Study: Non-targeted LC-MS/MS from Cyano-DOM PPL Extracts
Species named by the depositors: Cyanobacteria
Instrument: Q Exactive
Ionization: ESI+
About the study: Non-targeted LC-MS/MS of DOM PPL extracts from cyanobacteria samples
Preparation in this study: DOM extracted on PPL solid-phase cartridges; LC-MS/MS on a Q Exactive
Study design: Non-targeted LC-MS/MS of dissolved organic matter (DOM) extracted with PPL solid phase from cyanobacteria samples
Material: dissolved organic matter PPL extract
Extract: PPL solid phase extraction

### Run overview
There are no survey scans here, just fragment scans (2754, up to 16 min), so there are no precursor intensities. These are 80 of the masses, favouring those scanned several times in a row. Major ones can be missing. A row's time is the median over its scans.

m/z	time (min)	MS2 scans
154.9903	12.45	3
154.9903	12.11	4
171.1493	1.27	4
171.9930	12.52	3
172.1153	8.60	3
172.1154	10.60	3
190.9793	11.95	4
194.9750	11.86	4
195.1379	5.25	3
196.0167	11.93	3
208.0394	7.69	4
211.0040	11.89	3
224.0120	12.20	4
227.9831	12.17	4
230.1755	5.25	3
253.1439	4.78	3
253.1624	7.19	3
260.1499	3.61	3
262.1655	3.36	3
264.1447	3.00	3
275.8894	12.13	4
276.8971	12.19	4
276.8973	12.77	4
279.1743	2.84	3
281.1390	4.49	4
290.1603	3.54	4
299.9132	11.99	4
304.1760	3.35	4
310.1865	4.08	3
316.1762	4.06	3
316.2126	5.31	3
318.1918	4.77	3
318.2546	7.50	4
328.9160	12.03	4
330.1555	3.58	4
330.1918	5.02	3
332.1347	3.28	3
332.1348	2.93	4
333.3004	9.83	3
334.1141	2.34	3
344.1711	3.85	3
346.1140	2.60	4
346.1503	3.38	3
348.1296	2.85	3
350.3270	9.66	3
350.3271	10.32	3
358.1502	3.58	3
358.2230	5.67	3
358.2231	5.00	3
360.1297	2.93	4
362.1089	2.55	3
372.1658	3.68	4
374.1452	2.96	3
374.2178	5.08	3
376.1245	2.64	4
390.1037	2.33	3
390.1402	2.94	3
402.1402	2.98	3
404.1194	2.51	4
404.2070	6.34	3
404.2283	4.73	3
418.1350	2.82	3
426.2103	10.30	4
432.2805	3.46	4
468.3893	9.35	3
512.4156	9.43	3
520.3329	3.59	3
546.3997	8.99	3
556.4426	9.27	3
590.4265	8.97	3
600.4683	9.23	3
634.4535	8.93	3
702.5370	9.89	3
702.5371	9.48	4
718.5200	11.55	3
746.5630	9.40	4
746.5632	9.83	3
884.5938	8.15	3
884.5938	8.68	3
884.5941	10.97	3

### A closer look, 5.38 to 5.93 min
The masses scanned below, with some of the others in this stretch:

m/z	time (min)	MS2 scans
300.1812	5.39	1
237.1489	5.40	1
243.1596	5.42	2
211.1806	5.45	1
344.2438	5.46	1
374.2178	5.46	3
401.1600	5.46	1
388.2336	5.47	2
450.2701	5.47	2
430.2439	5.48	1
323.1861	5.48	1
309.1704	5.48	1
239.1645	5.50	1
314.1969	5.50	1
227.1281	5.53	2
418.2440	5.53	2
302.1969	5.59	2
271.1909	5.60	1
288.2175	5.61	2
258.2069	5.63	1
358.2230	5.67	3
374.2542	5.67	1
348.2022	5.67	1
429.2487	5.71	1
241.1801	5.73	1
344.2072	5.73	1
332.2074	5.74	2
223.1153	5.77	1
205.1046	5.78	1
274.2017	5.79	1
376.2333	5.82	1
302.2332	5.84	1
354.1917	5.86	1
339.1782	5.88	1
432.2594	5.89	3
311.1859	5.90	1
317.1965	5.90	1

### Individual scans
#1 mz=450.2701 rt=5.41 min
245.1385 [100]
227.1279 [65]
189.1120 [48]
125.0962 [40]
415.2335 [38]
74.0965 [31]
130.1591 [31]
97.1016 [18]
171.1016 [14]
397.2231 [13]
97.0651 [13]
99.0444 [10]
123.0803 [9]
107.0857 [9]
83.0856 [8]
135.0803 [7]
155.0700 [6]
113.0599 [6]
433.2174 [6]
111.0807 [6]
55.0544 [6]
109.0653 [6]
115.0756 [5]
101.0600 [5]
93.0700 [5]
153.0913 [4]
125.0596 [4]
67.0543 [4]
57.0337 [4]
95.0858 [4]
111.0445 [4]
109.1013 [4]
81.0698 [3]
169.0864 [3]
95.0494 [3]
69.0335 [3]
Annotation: The ion is C21H40NO9+. Confidence 1.00. Class: Glycerolipids.
Peak assignments:
  m/z 55.0544 C4H7+
  m/z 57.0337 C3H5O+
  m/z 67.0543 C5H7+
  m/z 83.0856 C6H11+
  m/z 93.0700 C7H9+
  m/z 97.0651 C6H9O+
  m/z 97.1016 C7H13+
  m/z 99.0444 C5H7O2+
  m/z 101.0600 C5H9O2+
  m/z 107.0857 C8H11+
  m/z 109.0653 C7H9O+
  m/z 111.0807 C7H11O+
  m/z 113.0599 C6H9O2+
  m/z 115.0756 C6H11O2+
  m/z 123.0803 C8H11O+
  m/z 125.0596 C7H9O2+
  m/z 125.0962 C8H13O+
  m/z 135.0803 C9H11O+
  m/z 153.0913 C9H13O2+
  m/z 155.0700 C8H11O3+
  m/z 171.1016 C9H15O3+
  m/z 189.1120 C9H17O4+
  m/z 227.1279 C12H19O4+
  m/z 245.1385 C12H21O5+
  m/z 397.2231 C21H33O7+ (2 H2O + NH3 lost)
  m/z 415.2335 C21H35O8+ (H2O + NH3 lost)

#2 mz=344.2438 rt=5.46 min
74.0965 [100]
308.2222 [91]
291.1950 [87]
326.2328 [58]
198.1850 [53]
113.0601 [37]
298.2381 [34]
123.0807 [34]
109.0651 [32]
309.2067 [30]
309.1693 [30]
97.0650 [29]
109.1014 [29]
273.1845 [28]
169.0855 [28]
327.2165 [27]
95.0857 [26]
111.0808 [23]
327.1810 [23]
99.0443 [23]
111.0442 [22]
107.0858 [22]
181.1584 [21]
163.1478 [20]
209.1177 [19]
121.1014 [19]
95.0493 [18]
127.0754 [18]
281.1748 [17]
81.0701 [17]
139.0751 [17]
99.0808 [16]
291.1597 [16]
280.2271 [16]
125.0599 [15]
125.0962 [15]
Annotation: The ion is C18H34NO5+. Confidence 1.00.
Peak assignments:
  m/z 81.0701 C6H9+
  m/z 95.0493 C6H7O+
  m/z 95.0857 C7H11+
  m/z 97.0650 C6H9O+
  m/z 99.0443 C5H7O2+
  m/z 99.0808 C6H11O+
  m/z 107.0858 C8H11+
  m/z 109.0651 C7H9O+
  m/z 109.1014 C8H13+
  m/z 111.0442 C6H7O2+
  m/z 111.0808 C7H11O+
  m/z 113.0601 C6H9O2+
  m/z 121.1014 C9H13+
  m/z 123.0807 C8H11O+
  m/z 125.0599 C7H9O2+
  m/z 125.0962 C8H13O+
  m/z 127.0754 C7H11O2+
  m/z 139.0751 C8H11O2+
  m/z 163.1478 C12H19+
  m/z 169.0855 C9H13O3+
  m/z 181.1584 C12H21O+
  m/z 198.1850 C12H24NO+
  m/z 273.1845 C18H25O2+
  m/z 280.2271 C17H30NO2+ (CH2O2 + H2O lost)
  m/z 281.1748 C16H25O4+
  m/z 291.1950 C18H27O3+ (2 H2O + NH3 lost)
  m/z 298.2381 C17H32NO3+ (CH2O2 lost)
  m/z 308.2222 C18H30NO3+ (2 H2O lost)
  m/z 309.2067 C18H29O4+ (H2O + NH3 lost)
  m/z 326.2328 C18H32NO4+ (H2O lost)
  m/z 327.2165 C18H31O5+ (NH3 lost)

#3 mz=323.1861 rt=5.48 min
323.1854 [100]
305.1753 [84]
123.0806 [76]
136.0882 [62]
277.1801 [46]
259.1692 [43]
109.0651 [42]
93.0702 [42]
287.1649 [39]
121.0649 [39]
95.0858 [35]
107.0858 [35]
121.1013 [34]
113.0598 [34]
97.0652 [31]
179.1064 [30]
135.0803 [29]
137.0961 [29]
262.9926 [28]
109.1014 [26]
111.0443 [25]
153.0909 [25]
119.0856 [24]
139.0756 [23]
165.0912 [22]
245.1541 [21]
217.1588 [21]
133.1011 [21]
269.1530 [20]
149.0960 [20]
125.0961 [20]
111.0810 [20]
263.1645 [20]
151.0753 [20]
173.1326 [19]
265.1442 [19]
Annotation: The ion is C18H27O5+. Confidence 0.99.
Peak assignments:
  m/z 93.0702 C7H9+
  m/z 95.0858 C7H11+
  m/z 97.0652 C6H9O+
  m/z 107.0858 C8H11+
  m/z 109.0651 C7H9O+
  m/z 109.1014 C8H13+
  m/z 111.0443 C6H7O2+
  m/z 111.0810 C7H11O+
  m/z 113.0598 C6H9O2+
  m/z 119.0856 C9H11+
  m/z 121.0649 C8H9O+
  m/z 121.1013 C9H13+
  m/z 123.0806 C8H11O+
  m/z 125.0961 C8H13O+
  m/z 133.1011 C10H13+
  m/z 135.0803 C9H11O+
  m/z 136.0882 C9H12O+•
  m/z 137.0961 C9H13O+
  m/z 139.0756 C8H11O2+
  m/z 149.0960 C10H13O+
  m/z 151.0753 C9H11O2+
  m/z 153.0909 C9H13O2+
  m/z 165.0912 C10H13O2+
  m/z 173.1326 C13H17+
  m/z 179.1064 C11H15O2+
  m/z 217.1588 C15H21O+
  m/z 245.1541 C16H21O2+ (C2H6O3 lost)
  m/z 259.1692 C17H23O2+ (CH2O2 + H2O lost)
  m/z 263.1645 C16H23O3+ (C2H4O2 lost)
  m/z 265.1442 C15H21O4+ (C3H6O lost)
  m/z 269.1530 C18H21O2+ (3 H2O lost)
  m/z 277.1801 C17H25O3+ (CH2O2 lost)
  m/z 287.1649 C18H23O3+ (2 H2O lost)
  m/z 305.1753 C18H25O4+ (H2O lost)
  m/z 323.1854 precursor

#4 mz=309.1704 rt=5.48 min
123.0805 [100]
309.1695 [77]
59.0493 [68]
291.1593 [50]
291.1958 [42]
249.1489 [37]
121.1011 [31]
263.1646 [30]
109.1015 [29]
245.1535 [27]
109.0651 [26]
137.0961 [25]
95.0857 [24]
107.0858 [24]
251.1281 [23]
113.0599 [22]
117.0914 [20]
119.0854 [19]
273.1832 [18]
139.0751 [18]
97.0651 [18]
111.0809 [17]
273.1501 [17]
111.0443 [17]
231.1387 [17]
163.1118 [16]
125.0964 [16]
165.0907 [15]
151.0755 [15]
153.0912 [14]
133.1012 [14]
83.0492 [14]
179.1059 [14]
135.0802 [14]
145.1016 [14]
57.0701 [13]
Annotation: The ion is C17H25O5+. Confidence 0.96.
Peak assignments:
  m/z 57.0701 C4H9+
  m/z 59.0493 C3H7O+
  m/z 83.0492 C5H7O+
  m/z 95.0857 C7H11+
  m/z 97.0651 C6H9O+
  m/z 107.0858 C8H11+
  m/z 109.0651 C7H9O+
  m/z 109.1015 C8H13+
  m/z 111.0443 C6H7O2+
  m/z 111.0809 C7H11O+
  m/z 113.0599 C6H9O2+
  m/z 117.0914 C6H13O2+
  m/z 119.0854 C9H11+
  m/z 121.1011 C9H13+
  m/z 123.0805 C8H11O+
  m/z 125.0964 C8H13O+
  m/z 133.1012 C10H13+
  m/z 135.0802 C9H11O+
  m/z 137.0961 C9H13O+
  m/z 139.0751 C8H11O2+
  m/z 145.1016 C11H13+
  m/z 151.0755 C9H11O2+
  m/z 153.0912 C9H13O2+
  m/z 163.1118 C11H15O+
  m/z 165.0907 C10H13O2+
  m/z 179.1059 C11H15O2+
  m/z 231.1387 C15H19O2+ (C2H6O3 lost)
  m/z 245.1535 C16H21O2+ (CH2O2 + H2O lost)
  m/z 249.1489 C15H21O3+ (C2H4O2 lost)
  m/z 251.1281 C14H19O4+ (C3H6O lost)
  m/z 263.1646 C16H23O3+ (CH2O2 lost)
  m/z 273.1501 C17H21O3+ (2 H2O lost)
  m/z 291.1593 C17H23O4+ (H2O lost)
  m/z 309.1695 precursor

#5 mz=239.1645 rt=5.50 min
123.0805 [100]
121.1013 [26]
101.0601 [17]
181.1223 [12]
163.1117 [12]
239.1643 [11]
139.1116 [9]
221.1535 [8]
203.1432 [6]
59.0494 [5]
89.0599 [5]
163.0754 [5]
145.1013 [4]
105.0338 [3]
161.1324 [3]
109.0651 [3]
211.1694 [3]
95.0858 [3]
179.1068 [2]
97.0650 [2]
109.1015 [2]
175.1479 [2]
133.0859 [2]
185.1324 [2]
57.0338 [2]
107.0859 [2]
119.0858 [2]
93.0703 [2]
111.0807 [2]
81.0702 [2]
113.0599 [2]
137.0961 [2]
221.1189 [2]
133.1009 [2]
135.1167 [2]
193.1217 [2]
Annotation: The ion is C14H23O3+. Confidence 0.97.
Peak assignments:
  m/z 59.0494 C3H7O+
  m/z 101.0601 C5H9O2+
  m/z 121.1013 C9H13+
  m/z 123.0805 C8H11O+
  m/z 139.1116 C9H15O+
  m/z 163.1117 C11H15O+ (C3H8O2 lost)
  m/z 181.1223 C11H17O2+ (C3H6O lost)
  m/z 203.1432 C14H19O+ (2 H2O lost)
  m/z 221.1535 C14H21O2+ (H2O lost)
  m/z 239.1643 precursor

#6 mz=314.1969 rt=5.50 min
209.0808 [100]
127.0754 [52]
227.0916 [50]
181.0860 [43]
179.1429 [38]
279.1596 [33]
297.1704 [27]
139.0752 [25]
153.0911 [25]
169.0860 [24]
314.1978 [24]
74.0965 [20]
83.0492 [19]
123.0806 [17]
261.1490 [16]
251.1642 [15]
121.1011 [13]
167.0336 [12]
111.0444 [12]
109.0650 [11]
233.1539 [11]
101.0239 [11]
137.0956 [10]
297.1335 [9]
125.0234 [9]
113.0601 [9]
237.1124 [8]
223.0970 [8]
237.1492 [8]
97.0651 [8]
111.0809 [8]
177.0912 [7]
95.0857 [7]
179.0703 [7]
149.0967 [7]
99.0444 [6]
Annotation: Ion C16H28NO5+, likely [M+NH4]+ of C16H24O5; structure open. Confidence 0.84.
Peak assignments:
  m/z 83.0492 C5H7O+
  m/z 95.0857 C7H11+
  m/z 97.0651 C6H9O+
  m/z 99.0444 C5H7O2+
  m/z 101.0239 C4H5O3+
  m/z 109.0650 C7H9O+
  m/z 111.0444 C6H7O2+
  m/z 111.0809 C7H11O+
  m/z 113.0601 C6H9O2+
  m/z 121.1011 C9H13+
  m/z 123.0806 C8H11O+
  m/z 125.0234 C6H5O3+
  m/z 127.0754 C7H11O2+
  m/z 137.0956 C9H13O+
  m/z 139.0752 C8H11O2+
  m/z 149.0967 C10H13O+
  m/z 153.0911 C9H13O2+
  m/z 167.0336 C8H7O4+
  m/z 169.0860 C9H13O3+
  m/z 179.1429 C12H19O+
  m/z 181.0860 C10H13O3+
  m/z 227.0916 C11H15O5+ (C5H13N lost)
  m/z 233.1539 C15H21O2+
  m/z 237.1124 C13H17O4+
  m/z 237.1492 C14H21O3+ (C2H7NO2 lost)
  m/z 251.1642 C15H23O3+ (CH5NO2 lost)
  m/z 261.1490 C16H21O3+ (2 H2O + NH3 lost)
  m/z 279.1596 C16H23O4+ (H2O + NH3 lost)
  m/z 297.1704 C16H25O5+ (NH3 lost)
  m/z 314.1978 precursor

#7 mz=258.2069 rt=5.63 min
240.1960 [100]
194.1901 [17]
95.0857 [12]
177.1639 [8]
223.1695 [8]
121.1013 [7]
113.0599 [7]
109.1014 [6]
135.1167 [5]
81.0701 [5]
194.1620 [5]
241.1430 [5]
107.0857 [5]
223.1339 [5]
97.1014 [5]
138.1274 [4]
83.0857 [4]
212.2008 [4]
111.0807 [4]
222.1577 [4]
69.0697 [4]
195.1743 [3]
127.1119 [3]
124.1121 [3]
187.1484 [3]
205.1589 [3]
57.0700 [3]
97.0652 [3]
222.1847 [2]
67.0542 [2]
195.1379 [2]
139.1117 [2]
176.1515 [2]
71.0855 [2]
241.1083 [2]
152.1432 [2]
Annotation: Ion C14H28NO3+, likely [M+H]+ of C14H27NO3; structure open. Confidence 0.97. Class: Fatty Acyls.
Candidates for C14H27NO3 [M+H]+, with the chance of each:
  14-amino-14-oxotetradecanoic acid, NC(=O)CCCCCCCCCCCCC(=O)O (in silico), p=12%
  14-amino-7-oxotetradecanoic acid, NCCCCCCCC(=O)CCCCCC(=O)O, p=6%
  other, p=82%
Peak assignments:
  m/z 81.0701 C6H9+
  m/z 83.0857 C6H11+
  m/z 95.0857 C7H11+
  m/z 97.1014 C7H13+
  m/z 107.0857 C8H11+
  m/z 109.1014 C8H13+
  m/z 111.0807 C7H11O+
  m/z 113.0599 C6H9O2+
  m/z 121.1013 C9H13+
  m/z 135.1167 C10H15+
  m/z 138.1274 C9H16N+
  m/z 177.1639 C13H21+
  m/z 194.1901 C13H24N+ (CH2O2 + H2O lost)
  m/z 212.2008 C13H26NO+ (CH2O2 lost)
  m/z 223.1695 C14H23O2+ (H2O + NH3 lost)
  m/z 240.1960 C14H26NO2+ (H2O lost)

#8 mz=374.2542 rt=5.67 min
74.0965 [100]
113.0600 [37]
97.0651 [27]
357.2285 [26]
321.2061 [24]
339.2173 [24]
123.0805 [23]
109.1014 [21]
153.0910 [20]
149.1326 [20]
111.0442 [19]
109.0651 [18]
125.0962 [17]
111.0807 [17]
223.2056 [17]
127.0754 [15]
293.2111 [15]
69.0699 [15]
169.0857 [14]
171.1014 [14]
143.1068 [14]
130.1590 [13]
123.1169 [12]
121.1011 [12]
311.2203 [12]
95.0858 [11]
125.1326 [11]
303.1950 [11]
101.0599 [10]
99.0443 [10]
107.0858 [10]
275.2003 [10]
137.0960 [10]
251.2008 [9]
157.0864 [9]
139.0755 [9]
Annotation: The ion is C19H36NO6+. Confidence 0.91.
Peak assignments:
  m/z 69.0699 C5H9+
  m/z 95.0858 C7H11+
  m/z 97.0651 C6H9O+
  m/z 99.0443 C5H7O2+
  m/z 101.0599 C5H9O2+
  m/z 107.0858 C8H11+
  m/z 109.0651 C7H9O+
  m/z 109.1014 C8H13+
  m/z 111.0442 C6H7O2+
  m/z 111.0807 C7H11O+
  m/z 113.0600 C6H9O2+
  m/z 121.1011 C9H13+
  m/z 123.0805 C8H11O+
  m/z 123.1169 C9H15+
  m/z 125.0962 C8H13O+
  m/z 125.1326 C9H17+
  m/z 127.0754 C7H11O2+
  m/z 137.0960 C9H13O+
  m/z 139.0755 C8H11O2+
  m/z 143.1068 C8H15O2+
  m/z 149.1326 C11H17+
  m/z 153.0910 C9H13O2+
  m/z 157.0864 C8H13O3+
  m/z 169.0857 C9H13O3+
  m/z 171.1014 C9H15O3+
  m/z 223.2056 C15H27O+
  m/z 251.2008 C16H27O2+
  m/z 275.2003 C18H27O2+
  m/z 293.2111 C18H29O3+
  m/z 303.1950 C19H27O3+
  m/z 311.2203 C18H31O4+ (CH5NO2 lost)
  m/z 321.2061 C19H29O4+ (2 H2O + NH3 lost)
  m/z 339.2173 C19H31O5+ (H2O + NH3 lost)
  m/z 357.2285 C19H33O6+ (NH3 lost)

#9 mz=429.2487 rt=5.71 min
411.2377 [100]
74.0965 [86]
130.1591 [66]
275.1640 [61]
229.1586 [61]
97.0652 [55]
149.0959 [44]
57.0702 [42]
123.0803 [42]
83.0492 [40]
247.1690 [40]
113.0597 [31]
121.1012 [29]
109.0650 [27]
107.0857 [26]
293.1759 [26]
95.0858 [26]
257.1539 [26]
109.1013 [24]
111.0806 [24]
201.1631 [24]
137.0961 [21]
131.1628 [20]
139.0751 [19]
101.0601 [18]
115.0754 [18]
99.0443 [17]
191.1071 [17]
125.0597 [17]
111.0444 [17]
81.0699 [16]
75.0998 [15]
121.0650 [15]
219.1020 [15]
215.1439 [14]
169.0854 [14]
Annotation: Ion C22H37O8+, likely [M+H]+ of C22H36O8; structure open. Confidence 0.95.
Peak assignments:
  m/z 57.0702 C4H9+
  m/z 81.0699 C6H9+
  m/z 83.0492 C5H7O+
  m/z 95.0858 C7H11+
  m/z 97.0652 C6H9O+
  m/z 99.0443 C5H7O2+
  m/z 101.0601 C5H9O2+
  m/z 107.0857 C8H11+
  m/z 109.0650 C7H9O+
  m/z 109.1013 C8H13+
  m/z 111.0444 C6H7O2+
  m/z 111.0806 C7H11O+
  m/z 113.0597 C6H9O2+
  m/z 115.0754 C6H11O2+
  m/z 121.0650 C8H9O+
  m/z 121.1012 C9H13+
  m/z 123.0803 C8H11O+
  m/z 125.0597 C7H9O2+
  m/z 137.0961 C9H13O+
  m/z 139.0751 C8H11O2+
  m/z 149.0959 C10H13O+
  m/z 169.0854 C9H13O3+
  m/z 191.1071 C12H15O2+
  m/z 201.1631 C15H21+
  m/z 215.1439 C15H19O+
  m/z 219.1020 C13H15O3+
  m/z 229.1586 C16H21O+
  m/z 247.1690 C16H23O2+
  m/z 293.1759 C17H25O4+
  m/z 411.2377 C22H35O7+ (H2O lost)

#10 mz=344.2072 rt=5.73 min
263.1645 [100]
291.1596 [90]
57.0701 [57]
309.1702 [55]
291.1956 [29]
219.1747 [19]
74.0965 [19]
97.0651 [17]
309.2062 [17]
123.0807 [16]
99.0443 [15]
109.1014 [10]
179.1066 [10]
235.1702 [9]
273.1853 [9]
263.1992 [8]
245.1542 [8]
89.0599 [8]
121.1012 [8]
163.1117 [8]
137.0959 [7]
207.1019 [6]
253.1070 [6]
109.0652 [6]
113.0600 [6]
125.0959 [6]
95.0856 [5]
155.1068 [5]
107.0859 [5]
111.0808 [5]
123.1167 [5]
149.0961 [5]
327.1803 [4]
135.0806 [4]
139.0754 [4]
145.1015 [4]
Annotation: Ion C17H30NO6+, likely [M+NH4]+ of C17H26O6; structure open. Confidence 0.91.
Peak assignments:
  m/z 57.0701 C4H9+
  m/z 89.0599 C4H9O2+
  m/z 95.0856 C7H11+
  m/z 97.0651 C6H9O+
  m/z 99.0443 C5H7O2+
  m/z 107.0859 C8H11+
  m/z 109.0652 C7H9O+
  m/z 109.1014 C8H13+
  m/z 111.0808 C7H11O+
  m/z 113.0600 C6H9O2+
  m/z 121.1012 C9H13+
  m/z 123.0807 C8H11O+
  m/z 123.1167 C9H15+
  m/z 125.0959 C8H13O+
  m/z 135.0806 C9H11O+
  m/z 137.0959 C9H13O+
  m/z 139.0754 C8H11O2+
  m/z 145.1015 C11H13+
  m/z 149.0961 C10H13O+
  m/z 155.1068 C9H15O2+
  m/z 163.1117 C11H15O+
  m/z 179.1066 C11H15O2+
  m/z 219.1747 C15H23O+
  m/z 235.1702 C15H23O2+
  m/z 245.1542 C16H21O2+
  m/z 263.1645 C16H23O3+
  m/z 291.1596 C17H23O4+ (2 H2O + NH3 lost)
  m/z 309.1702 C17H25O5+ (H2O + NH3 lost)
  m/z 327.1803 C17H27O6+ (NH3 lost)

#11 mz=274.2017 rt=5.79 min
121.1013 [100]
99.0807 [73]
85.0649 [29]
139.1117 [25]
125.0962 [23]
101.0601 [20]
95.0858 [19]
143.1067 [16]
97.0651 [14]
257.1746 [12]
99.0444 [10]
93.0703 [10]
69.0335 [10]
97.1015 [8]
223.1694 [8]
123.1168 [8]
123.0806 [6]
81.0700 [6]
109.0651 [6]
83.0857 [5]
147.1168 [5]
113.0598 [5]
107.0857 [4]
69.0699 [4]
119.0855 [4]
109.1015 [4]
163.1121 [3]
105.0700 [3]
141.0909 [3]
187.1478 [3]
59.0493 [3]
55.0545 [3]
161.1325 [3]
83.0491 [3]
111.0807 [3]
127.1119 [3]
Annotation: The ion is C14H28NO4+. Confidence 0.98.
Peak assignments:
  m/z 69.0335 C4H5O+
  m/z 81.0700 C6H9+
  m/z 83.0857 C6H11+
  m/z 85.0649 C5H9O+
  m/z 93.0703 C7H9+
  m/z 95.0858 C7H11+
  m/z 97.0651 C6H9O+
  m/z 97.1015 C7H13+
  m/z 99.0444 C5H7O2+
  m/z 99.0807 C6H11O+
  m/z 101.0601 C5H9O2+
  m/z 109.0651 C7H9O+
  m/z 113.0598 C6H9O2+
  m/z 121.1013 C9H13+
  m/z 123.0806 C8H11O+
  m/z 123.1168 C9H15+
  m/z 125.0962 C8H13O+
  m/z 139.1117 C9H15O+
  m/z 143.1067 C8H15O2+
  m/z 147.1168 C11H15+
  m/z 257.1746 C14H25O4+ (NH3 lost)

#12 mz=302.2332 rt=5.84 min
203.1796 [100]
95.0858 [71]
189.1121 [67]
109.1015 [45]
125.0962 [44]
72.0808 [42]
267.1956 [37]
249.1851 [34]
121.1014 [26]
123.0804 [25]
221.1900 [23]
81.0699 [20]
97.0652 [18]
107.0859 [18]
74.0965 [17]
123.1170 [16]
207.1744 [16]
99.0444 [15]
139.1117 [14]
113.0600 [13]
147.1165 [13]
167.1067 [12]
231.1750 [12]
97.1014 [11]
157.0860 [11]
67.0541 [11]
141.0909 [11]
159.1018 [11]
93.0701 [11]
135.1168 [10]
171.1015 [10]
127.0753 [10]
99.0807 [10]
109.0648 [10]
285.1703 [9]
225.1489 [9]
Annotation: The ion is C16H32NO4+. Confidence 1.00.
Peak assignments:
  m/z 67.0541 C5H7+
  m/z 81.0699 C6H9+
  m/z 93.0701 C7H9+
  m/z 95.0858 C7H11+
  m/z 97.0652 C6H9O+
  m/z 97.1014 C7H13+
  m/z 99.0444 C5H7O2+
  m/z 99.0807 C6H11O+
  m/z 107.0859 C8H11+
  m/z 109.0648 C7H9O+
  m/z 109.1015 C8H13+
  m/z 113.0600 C6H9O2+
  m/z 121.1014 C9H13+
  m/z 123.0804 C8H11O+
  m/z 123.1170 C9H15+
  m/z 125.0962 C8H13O+
  m/z 127.0753 C7H11O2+
  m/z 135.1168 C10H15+
  m/z 139.1117 C9H15O+
  m/z 141.0909 C8H13O2+
  m/z 147.1165 C11H15+
  m/z 157.0860 C8H13O3+
  m/z 159.1018 C8H15O3+
  m/z 171.1015 C9H15O3+
  m/z 189.1121 C9H17O4+
  m/z 203.1796 C15H23+
  m/z 207.1744 C14H23O+
  m/z 221.1900 C15H25O+
  m/z 225.1489 C13H21O3+
  m/z 231.1750 C16H23O+
  m/z 249.1851 C16H25O2+ (2 H2O + NH3 lost)
  m/z 267.1956 C16H27O3+ (H2O + NH3 lost)

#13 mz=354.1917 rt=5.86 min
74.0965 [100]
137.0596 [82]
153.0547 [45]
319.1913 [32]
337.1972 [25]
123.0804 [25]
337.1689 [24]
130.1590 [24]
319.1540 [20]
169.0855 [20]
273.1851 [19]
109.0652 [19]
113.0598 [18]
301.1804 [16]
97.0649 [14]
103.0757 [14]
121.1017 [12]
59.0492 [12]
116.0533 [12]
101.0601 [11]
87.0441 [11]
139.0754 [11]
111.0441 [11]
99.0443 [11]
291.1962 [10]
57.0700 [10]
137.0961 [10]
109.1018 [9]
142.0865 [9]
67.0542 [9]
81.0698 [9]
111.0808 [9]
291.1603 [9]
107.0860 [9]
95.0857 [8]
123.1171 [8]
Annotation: The ion is C18H28NO6+. Confidence 1.00.
Peak assignments:
  m/z 57.0700 C4H9+
  m/z 59.0492 C3H7O+
  m/z 67.0542 C5H7+
  m/z 81.0698 C6H9+
  m/z 87.0441 C4H7O2+
  m/z 95.0857 C7H11+
  m/z 97.0649 C6H9O+
  m/z 99.0443 C5H7O2+
  m/z 101.0601 C5H9O2+
  m/z 103.0757 C5H11O2+
  m/z 107.0860 C8H11+
  m/z 109.0652 C7H9O+
  m/z 109.1018 C8H13+
  m/z 111.0441 C6H7O2+
  m/z 111.0808 C7H11O+
  m/z 113.0598 C6H9O2+
  m/z 121.1017 C9H13+
  m/z 123.0804 C8H11O+
  m/z 123.1171 C9H15+
  m/z 137.0596 C8H9O2+
  m/z 137.0961 C9H13O+
  m/z 139.0754 C8H11O2+
  m/z 153.0547 C8H9O3+
  m/z 169.0855 C9H13O3+
  m/z 291.1603 C17H23O4+ (CH5NO2 lost)
  m/z 319.1540 C18H23O5+ (H2O + NH3 lost)

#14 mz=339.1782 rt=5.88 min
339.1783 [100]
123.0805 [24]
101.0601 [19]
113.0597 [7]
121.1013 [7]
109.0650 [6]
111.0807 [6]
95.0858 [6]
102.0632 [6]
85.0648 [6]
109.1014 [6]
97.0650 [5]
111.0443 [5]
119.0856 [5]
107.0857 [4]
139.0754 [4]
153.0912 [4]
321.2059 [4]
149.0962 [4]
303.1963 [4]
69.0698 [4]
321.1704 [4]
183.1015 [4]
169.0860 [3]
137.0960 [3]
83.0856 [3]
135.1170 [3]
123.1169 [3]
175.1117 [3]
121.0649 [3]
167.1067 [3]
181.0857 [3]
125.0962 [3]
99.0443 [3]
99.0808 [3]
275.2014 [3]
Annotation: Tentative composition C16H28NaO6+. Confidence 0.56.
Peak assignments:
  m/z 69.0698 C5H9+
  m/z 83.0856 C6H11+
  m/z 85.0648 C5H9O+
  m/z 95.0858 C7H11+
  m/z 97.0650 C6H9O+
  m/z 99.0443 C5H7O2+
  m/z 99.0808 C6H11O+
  m/z 101.0601 C5H9O2+
  m/z 107.0857 C8H11+
  m/z 109.0650 C7H9O+
  m/z 109.1014 C8H13+
  m/z 111.0443 C6H7O2+
  m/z 111.0807 C7H11O+
  m/z 113.0597 C6H9O2+
  m/z 119.0856 C9H11+
  m/z 121.0649 C8H9O+
  m/z 121.1013 C9H13+
  m/z 123.0805 C8H11O+
  m/z 123.1169 C9H15+
  m/z 125.0962 C8H13O+
  m/z 135.1170 C10H15+
  m/z 137.0960 C9H13O+
  m/z 139.0754 C8H11O2+
  m/z 149.0962 C10H13O+
  m/z 153.0912 C9H13O2+
  m/z 167.1067 C10H15O2+
  m/z 169.0860 C9H13O3+
  m/z 175.1117 C12H15O+
  m/z 181.0857 C10H13O3+
  m/z 183.1015 C10H15O3+
  m/z 339.1783 precursor

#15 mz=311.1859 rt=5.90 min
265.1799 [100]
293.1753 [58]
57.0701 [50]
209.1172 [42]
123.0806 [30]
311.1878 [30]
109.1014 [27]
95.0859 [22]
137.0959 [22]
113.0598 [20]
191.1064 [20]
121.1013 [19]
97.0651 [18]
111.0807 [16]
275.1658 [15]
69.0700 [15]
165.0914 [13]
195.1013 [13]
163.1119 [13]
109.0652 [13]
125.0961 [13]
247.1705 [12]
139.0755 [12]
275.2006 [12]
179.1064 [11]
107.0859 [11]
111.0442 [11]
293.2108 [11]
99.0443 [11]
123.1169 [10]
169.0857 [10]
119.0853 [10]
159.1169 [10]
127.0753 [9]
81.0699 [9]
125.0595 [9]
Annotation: The ion is C17H27O5+. Confidence 0.99.
Peak assignments:
  m/z 57.0701 C4H9+
  m/z 69.0700 C5H9+
  m/z 81.0699 C6H9+
  m/z 95.0859 C7H11+
  m/z 97.0651 C6H9O+
  m/z 99.0443 C5H7O2+
  m/z 107.0859 C8H11+
  m/z 109.0652 C7H9O+
  m/z 109.1014 C8H13+
  m/z 111.0442 C6H7O2+
  m/z 111.0807 C7H11O+
  m/z 113.0598 C6H9O2+
  m/z 119.0853 C9H11+
  m/z 121.1013 C9H13+
  m/z 123.0806 C8H11O+
  m/z 123.1169 C9H15+
  m/z 125.0595 C7H9O2+
  m/z 125.0961 C8H13O+
  m/z 127.0753 C7H11O2+
  m/z 137.0959 C9H13O+
  m/z 139.0755 C8H11O2+
  m/z 159.1169 C12H15+
  m/z 163.1119 C11H15O+
  m/z 165.0914 C10H13O2+
  m/z 169.0857 C9H13O3+
  m/z 179.1064 C11H15O2+
  m/z 191.1064 C12H15O2+
  m/z 195.1013 C11H15O3+
  m/z 209.1172 C12H17O3+
  m/z 247.1705 C16H23O2+ (CH2O2 + H2O lost)
  m/z 265.1799 C16H25O3+ (CH2O2 lost)
  m/z 275.1658 C17H23O3+ (2 H2O lost)
  m/z 293.1753 C17H25O4+ (H2O lost)
  m/z 311.1878 precursor

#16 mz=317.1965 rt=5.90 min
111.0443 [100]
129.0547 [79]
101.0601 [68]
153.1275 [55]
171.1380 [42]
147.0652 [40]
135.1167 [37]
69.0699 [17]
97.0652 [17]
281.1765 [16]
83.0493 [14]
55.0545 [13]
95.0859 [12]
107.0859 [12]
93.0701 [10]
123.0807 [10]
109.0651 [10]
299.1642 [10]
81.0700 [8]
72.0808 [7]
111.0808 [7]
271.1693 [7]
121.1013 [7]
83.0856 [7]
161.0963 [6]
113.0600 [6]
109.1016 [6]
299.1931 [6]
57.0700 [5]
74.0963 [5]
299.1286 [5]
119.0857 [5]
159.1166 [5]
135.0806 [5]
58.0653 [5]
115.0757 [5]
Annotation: Ion C16H29O6+, likely [M+H]+ of C16H28O6; structure open. Confidence 0.95.
Peak assignments:
  m/z 55.0545 C4H7+
  m/z 57.0700 C4H9+
  m/z 69.0699 C5H9+
  m/z 81.0700 C6H9+
  m/z 83.0493 C5H7O+
  m/z 83.0856 C6H11+
  m/z 93.0701 C7H9+
  m/z 95.0859 C7H11+
  m/z 97.0652 C6H9O+
  m/z 101.0601 C5H9O2+
  m/z 107.0859 C8H11+
  m/z 109.0651 C7H9O+
  m/z 109.1016 C8H13+
  m/z 111.0443 C6H7O2+
  m/z 111.0808 C7H11O+
  m/z 113.0600 C6H9O2+
  m/z 115.0757 C6H11O2+
  m/z 119.0857 C9H11+
  m/z 121.1013 C9H13+
  m/z 123.0807 C8H11O+
  m/z 129.0547 C6H9O3+
  m/z 135.0806 C9H11O+
  m/z 135.1167 C10H15+
  m/z 147.0652 C6H11O4+
  m/z 153.1275 C10H17O+
  m/z 159.1166 C12H15+
  m/z 161.0963 C11H13O+
  m/z 171.1380 C10H19O2+
  m/z 281.1765 C16H25O4+ (2 H2O lost)

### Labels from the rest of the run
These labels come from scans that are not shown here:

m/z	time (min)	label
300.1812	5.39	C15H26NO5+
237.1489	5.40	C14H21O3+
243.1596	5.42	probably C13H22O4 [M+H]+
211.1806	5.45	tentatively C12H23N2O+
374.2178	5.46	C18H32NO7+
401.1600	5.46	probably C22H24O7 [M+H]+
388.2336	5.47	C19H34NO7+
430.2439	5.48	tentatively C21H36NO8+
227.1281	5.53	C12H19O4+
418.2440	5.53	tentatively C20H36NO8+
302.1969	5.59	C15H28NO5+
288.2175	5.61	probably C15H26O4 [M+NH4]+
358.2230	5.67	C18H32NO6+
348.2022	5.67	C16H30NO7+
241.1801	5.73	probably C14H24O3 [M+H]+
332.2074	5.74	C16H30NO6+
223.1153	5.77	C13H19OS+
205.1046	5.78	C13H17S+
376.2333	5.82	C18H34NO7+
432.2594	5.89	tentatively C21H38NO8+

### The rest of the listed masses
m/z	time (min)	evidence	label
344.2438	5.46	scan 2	C18H34NO5+
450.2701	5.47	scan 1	C21H40NO9+
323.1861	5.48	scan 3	C18H27O5+
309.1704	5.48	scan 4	C17H25O5+
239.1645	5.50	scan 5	C14H23O3+
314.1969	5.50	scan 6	probably C16H24O5 [M+NH4]+
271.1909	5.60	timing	probably [M+H]+ of the molecule that gives 288.2175 (C15H26O4)
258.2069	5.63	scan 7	probably C14H27NO3 [M+H]+
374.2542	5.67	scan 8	C19H36NO6+
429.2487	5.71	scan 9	probably C22H36O8 [M+H]+
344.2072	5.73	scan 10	probably C17H26O6 [M+NH4]+
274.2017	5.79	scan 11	C14H28NO4+
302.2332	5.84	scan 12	C16H32NO4+
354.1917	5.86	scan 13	C18H28NO6+
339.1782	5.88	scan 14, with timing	probably [M+Na]+ of the molecule that gives 317.1965 (C16H28O6)
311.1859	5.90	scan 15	C17H27O5+
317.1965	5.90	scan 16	probably C16H28O6 [M+H]+

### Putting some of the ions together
- At 5.61 min, 2 masses probably come from one molecule, C15H26O4: 288.2175 [M+NH4]+ and 271.1909 [M+H]+.
- At 5.90 min, 2 masses probably come from one molecule, C16H28O6: 317.1965 [M+H]+ and 339.1782 [M+Na]+.